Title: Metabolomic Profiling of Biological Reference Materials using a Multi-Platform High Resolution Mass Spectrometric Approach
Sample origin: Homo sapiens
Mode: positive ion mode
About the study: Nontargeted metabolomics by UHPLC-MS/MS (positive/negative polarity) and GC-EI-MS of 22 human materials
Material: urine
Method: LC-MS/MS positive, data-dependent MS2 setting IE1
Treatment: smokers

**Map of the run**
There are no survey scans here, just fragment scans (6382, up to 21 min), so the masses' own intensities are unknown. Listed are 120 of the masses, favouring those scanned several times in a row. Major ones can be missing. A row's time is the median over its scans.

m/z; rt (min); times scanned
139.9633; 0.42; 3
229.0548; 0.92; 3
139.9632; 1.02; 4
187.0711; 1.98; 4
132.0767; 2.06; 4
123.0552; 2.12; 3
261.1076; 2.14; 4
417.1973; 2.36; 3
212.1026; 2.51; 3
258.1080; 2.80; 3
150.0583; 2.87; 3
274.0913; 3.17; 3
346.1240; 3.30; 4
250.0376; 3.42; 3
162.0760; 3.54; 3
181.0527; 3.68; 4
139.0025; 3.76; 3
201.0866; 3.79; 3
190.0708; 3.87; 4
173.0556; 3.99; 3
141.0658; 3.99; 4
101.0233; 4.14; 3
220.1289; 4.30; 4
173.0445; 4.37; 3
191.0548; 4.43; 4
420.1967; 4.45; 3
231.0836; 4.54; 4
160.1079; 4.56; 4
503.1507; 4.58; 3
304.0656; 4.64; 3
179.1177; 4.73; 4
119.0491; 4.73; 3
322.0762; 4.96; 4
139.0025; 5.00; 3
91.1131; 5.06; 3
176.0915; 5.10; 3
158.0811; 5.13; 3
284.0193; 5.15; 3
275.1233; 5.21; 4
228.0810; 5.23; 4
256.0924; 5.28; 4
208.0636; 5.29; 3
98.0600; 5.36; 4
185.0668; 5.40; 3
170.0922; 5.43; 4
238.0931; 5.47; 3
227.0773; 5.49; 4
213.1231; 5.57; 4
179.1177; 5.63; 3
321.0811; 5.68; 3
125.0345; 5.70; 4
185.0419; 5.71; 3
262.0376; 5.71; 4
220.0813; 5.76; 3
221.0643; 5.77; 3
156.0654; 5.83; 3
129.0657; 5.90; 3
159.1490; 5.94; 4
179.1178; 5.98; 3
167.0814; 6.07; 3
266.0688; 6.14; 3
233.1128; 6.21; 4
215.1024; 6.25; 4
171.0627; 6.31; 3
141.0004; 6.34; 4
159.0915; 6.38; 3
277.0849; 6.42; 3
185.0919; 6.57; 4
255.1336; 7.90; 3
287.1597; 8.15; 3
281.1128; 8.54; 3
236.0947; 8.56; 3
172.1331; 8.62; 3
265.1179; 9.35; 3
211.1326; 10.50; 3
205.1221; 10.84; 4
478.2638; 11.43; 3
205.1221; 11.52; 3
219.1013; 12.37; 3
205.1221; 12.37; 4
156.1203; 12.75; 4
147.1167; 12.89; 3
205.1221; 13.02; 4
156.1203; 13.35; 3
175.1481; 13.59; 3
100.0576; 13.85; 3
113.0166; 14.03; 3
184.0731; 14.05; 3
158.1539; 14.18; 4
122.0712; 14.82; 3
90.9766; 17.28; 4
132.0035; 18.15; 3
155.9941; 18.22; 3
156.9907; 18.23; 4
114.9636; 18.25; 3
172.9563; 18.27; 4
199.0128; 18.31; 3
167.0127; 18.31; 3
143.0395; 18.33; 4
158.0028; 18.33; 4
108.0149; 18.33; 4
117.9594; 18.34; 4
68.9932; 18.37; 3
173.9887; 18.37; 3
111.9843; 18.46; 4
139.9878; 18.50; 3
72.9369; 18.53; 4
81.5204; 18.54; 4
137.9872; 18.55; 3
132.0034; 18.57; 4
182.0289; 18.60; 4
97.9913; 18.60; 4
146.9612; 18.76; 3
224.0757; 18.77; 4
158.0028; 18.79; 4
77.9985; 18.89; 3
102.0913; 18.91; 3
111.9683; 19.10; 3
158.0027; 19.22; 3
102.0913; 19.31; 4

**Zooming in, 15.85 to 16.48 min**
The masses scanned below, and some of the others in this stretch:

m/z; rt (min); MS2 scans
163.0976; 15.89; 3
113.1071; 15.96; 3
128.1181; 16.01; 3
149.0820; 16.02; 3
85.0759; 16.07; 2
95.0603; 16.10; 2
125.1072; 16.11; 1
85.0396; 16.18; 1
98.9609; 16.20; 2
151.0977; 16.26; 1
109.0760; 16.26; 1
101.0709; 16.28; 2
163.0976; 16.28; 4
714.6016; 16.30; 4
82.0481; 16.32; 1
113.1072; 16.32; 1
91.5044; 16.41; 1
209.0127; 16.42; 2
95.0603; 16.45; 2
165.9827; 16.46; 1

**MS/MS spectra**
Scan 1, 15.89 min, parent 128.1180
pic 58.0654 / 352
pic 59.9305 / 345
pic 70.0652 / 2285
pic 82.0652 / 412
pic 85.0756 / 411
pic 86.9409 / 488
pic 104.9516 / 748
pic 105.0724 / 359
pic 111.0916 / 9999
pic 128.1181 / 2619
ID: Ion formula C6H14N3+; adduct and structure open.
Peak assignments: 128.1181 C6H14N3+ precursor | 111.0916 C6H11N2+ | 85.0756 C4H9N2+ | 82.0652 C5H8N+ | 70.0652 C4H8N+

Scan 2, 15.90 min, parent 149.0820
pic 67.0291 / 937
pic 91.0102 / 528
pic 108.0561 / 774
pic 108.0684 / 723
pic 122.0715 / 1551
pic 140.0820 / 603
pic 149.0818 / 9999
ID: Ion formula C7H9N4+; adduct and structure open.
Peak assignments: 149.0818 C7H9N4+ precursor | 122.0715 C6H8N3+ | 108.0684 C6H8N2+• | 108.0561 C5H6N3+ | 67.0291 C3H3N2+

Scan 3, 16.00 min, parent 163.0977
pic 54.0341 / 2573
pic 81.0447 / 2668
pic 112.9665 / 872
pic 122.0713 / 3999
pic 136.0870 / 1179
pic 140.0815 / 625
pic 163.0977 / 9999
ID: Ion formula C8H11N4+; adduct and structure open.
Peak assignments: 163.0977 C8H11N4+ precursor | 136.0870 C7H10N3+ | 122.0713 C6H8N3+ | 81.0447 C4H5N2+ | 54.0341 C3H4N+

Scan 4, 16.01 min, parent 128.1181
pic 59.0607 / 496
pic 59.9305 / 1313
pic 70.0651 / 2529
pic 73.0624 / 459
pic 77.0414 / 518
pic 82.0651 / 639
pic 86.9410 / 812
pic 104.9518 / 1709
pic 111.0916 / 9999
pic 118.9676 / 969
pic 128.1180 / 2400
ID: Ion formula C6H14N3+; adduct and structure open.
Peak assignments: 128.1180 C6H14N3+ precursor | 111.0916 C6H11N2+ | 82.0651 C5H8N+ | 70.0651 C4H8N+ | 59.0607 C2H7N2+

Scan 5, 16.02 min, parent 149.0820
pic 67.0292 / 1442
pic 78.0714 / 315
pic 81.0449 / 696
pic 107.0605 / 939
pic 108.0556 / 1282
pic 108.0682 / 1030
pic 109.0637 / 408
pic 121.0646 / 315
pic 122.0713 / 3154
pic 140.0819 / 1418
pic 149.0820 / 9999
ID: Ion formula C7H9N4+; adduct and structure open.
Peak assignments: 149.0820 C7H9N4+ precursor | 122.0713 C6H8N3+ | 109.0637 C5H7N3+• | 108.0682 C6H8N2+• | 108.0556 C5H6N3+ | 107.0605 C6H7N2+ | 81.0449 C4H5N2+ | 67.0292 C3H3N2+

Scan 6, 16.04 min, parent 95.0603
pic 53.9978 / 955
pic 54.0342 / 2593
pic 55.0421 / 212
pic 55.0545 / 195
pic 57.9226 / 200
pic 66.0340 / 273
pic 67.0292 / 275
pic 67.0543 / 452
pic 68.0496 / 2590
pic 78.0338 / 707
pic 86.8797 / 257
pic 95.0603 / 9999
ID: Ion formula C5H7N2+; adduct and structure open.
Peak assignments: 95.0603 C5H7N2+ precursor | 78.0338 C5H4N+ | 68.0496 C4H6N+ | 67.0292 C3H3N2+ | 66.0340 C4H4N+ | 55.0545 C4H7+ | 54.0342 C3H4N+

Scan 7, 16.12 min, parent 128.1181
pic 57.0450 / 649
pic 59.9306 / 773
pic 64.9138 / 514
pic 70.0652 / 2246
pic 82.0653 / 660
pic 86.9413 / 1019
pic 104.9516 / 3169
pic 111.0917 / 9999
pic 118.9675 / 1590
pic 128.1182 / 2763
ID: Ion formula C6H14N3+; adduct and structure open.
Peak assignments: 128.1182 C6H14N3+ precursor | 111.0917 C6H11N2+ | 82.0653 C5H8N+ | 70.0652 C4H8N+ | 57.0450 C2H5N2+

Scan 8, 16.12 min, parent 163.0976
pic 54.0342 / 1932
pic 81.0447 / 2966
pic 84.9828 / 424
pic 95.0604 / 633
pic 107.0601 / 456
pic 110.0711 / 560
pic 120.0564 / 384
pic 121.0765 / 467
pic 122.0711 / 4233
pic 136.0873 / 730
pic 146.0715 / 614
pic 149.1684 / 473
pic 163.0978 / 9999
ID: Ion formula C8H11N4+; adduct and structure open.
Peak assignments: 163.0978 C8H11N4+ precursor | 146.0715 C8H8N3+ | 136.0873 C7H10N3+ | 122.0711 C6H8N3+ | 121.0765 C7H9N2+ | 120.0564 C6H6N3+ | 110.0711 C5H8N3+ | 107.0601 C6H7N2+ | 95.0604 C5H7N2+ | 81.0447 C4H5N2+ | 54.0342 C3H4N+

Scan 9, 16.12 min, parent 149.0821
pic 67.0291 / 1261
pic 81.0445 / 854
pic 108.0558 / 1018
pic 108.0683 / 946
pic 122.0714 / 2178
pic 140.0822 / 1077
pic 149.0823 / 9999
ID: Ion formula C7H9N4+; adduct and structure open.
Peak assignments: 149.0823 C7H9N4+ precursor | 122.0714 C6H8N3+ | 108.0683 C6H8N2+• | 108.0558 C5H6N3+ | 81.0445 C4H5N2+ | 67.0291 C3H3N2+

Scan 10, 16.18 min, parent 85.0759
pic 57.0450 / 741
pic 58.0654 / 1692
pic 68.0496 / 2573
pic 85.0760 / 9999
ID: Ion formula C4H9N2+; adduct and structure open.
Candidates for C4H8N2 [M+H]+, with the chance of each: 4-aminobutanenitrile, N#CCCCN (0.23) | 3,4-dihydro-2H-pyrrol-5-amine, NC1=NCCC1 (0.04) | none of these (0.73)
Peak assignments: 85.0760 C4H9N2+ precursor | 68.0496 C4H6N+ | 58.0654 C3H8N+ | 57.0450 C2H5N2+

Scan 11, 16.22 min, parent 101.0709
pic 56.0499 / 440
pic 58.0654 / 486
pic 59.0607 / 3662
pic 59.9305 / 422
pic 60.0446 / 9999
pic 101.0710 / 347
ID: Ion formula C4H9N2O+; adduct and structure open.
Peak assignments: 101.0710 C4H9N2O+ precursor | 60.0446 C2H6NO+ | 59.0607 C2H7N2+ | 58.0654 C3H8N+ | 56.0499 C3H6N+

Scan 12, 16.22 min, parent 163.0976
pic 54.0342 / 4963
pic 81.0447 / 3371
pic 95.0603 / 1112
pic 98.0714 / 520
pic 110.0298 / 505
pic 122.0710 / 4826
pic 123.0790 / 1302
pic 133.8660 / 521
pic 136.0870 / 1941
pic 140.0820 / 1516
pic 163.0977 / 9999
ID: Ion formula C8H11N4+; adduct and structure open.
Peak assignments: 163.0977 C8H11N4+ precursor | 136.0870 C7H10N3+ | 123.0790 C6H9N3+• | 122.0710 C6H8N3+ | 98.0714 C4H8N3+ | 95.0603 C5H7N2+ | 81.0447 C4H5N2+ | 54.0342 C3H4N+

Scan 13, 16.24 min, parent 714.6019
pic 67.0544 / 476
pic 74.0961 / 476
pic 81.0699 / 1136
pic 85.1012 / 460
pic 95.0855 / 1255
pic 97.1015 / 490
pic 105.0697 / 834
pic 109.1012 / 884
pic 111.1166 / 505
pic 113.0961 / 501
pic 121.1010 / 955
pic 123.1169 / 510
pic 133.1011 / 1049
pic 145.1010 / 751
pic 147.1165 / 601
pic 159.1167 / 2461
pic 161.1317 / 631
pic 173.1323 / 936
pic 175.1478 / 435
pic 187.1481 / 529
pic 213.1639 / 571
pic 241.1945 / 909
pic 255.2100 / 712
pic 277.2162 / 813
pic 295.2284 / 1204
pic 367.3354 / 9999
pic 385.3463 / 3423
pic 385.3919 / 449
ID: C45H80NO5+; most likely C45H76O5 as [M+NH4]+. No structure assigned. Class: Steroids and steroid derivatives.
Peak assignments: 385.3463 C27H45O+ | 367.3354 C27H43+ | 295.2284 C21H29N+• | 277.2162 C18H29O2+ | 255.2100 C19H27+ | 241.1945 C18H25+ | 213.1639 C16H21+ | 187.1481 C14H19+ | 175.1478 C13H19+ | 173.1323 C13H17+ | 161.1317 C12H17+ | 159.1167 C12H15+ | 147.1165 C11H15+ | 145.1010 C11H13+ | 133.1011 C10H13+ | 123.1169 C9H15+ | 121.1010 C9H13+ | 113.0961 C7H13O+ | 111.1166 C8H15+ | 109.1012 C8H13+ | 105.0697 C8H9+ | 97.1015 C7H13+ | 95.0855 C7H11+ | 85.1012 C6H13+ | 81.0699 C6H9+ | 67.0544 C5H7+

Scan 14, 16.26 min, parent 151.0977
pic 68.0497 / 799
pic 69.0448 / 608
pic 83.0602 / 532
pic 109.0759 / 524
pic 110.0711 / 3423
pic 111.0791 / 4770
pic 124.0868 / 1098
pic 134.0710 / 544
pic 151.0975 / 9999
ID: Ion formula C7H11N4+; adduct and structure open.
Peak assignments: 151.0975 C7H11N4+ precursor | 134.0710 C7H8N3+ | 124.0868 C6H10N3+ | 110.0711 C5H8N3+ | 109.0759 C6H9N2+ | 83.0602 C4H7N2+ | 69.0448 C3H5N2+ | 68.0497 C4H6N+

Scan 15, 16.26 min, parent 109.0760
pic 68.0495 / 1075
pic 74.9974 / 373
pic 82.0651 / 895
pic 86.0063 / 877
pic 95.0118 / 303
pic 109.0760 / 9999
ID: Ion formula C6H9N2+; adduct and structure open.
Peak assignments: 109.0760 C6H9N2+ precursor | 82.0651 C5H8N+ | 68.0495 C4H6N+

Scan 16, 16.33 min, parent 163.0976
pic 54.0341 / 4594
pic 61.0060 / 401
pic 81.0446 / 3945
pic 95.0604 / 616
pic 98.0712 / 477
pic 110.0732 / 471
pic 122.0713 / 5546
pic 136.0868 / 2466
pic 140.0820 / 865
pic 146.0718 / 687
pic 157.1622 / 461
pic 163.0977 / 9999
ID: Ion formula C8H11N4+; adduct and structure open.
Peak assignments: 163.0977 C8H11N4+ precursor | 146.0718 C8H8N3+ | 136.0868 C7H10N3+ | 122.0713 C6H8N3+ | 98.0712 C4H8N3+ | 95.0604 C5H7N2+ | 81.0446 C4H5N2+ | 54.0341 C3H4N+

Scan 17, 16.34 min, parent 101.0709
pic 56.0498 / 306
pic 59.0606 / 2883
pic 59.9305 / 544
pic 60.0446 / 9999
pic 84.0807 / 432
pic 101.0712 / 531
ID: Ion formula C4H9N2O+; adduct and structure open.
Peak assignments: 101.0712 C4H9N2O+ precursor | 60.0446 C2H6NO+ | 59.0606 C2H7N2+

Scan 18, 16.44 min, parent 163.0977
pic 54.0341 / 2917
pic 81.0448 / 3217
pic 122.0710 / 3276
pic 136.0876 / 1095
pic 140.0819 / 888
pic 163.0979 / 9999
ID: Ion formula C8H11N4+; adduct and structure open.
Peak assignments: 163.0979 C8H11N4+ precursor | 136.0876 C7H10N3+ | 122.0710 C6H8N3+ | 81.0448 C4H5N2+ | 54.0341 C3H4N+

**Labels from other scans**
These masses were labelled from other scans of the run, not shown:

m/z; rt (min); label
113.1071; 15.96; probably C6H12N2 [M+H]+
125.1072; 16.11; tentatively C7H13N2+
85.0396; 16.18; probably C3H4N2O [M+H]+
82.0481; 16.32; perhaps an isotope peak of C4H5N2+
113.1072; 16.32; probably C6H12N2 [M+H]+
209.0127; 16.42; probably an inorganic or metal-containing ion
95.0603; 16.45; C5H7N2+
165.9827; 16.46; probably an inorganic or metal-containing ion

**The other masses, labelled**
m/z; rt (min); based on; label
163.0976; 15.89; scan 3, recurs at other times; C8H11N4+ (perhaps background, or a peak's tail)
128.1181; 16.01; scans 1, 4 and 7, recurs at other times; C6H14N3+ (perhaps background, or a peak's tail)
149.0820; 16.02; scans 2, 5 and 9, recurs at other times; C7H9N4+ (perhaps background, or a peak's tail)
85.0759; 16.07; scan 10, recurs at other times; C4H9N2+ (perhaps background, or a peak's tail)
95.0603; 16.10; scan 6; C5H7N2+
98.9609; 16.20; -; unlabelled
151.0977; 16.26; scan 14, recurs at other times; C7H11N4+ (perhaps background, or a peak's tail)
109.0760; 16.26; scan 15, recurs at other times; C6H9N2+ (perhaps background, or a peak's tail)
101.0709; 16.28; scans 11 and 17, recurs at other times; C4H9N2O+ (perhaps background, or a peak's tail)
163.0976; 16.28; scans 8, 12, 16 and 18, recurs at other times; C8H11N4+ (perhaps background, or a peak's tail)
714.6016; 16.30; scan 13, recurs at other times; probably C45H76O5 [M+NH4]+ (perhaps background, or a peak's tail)
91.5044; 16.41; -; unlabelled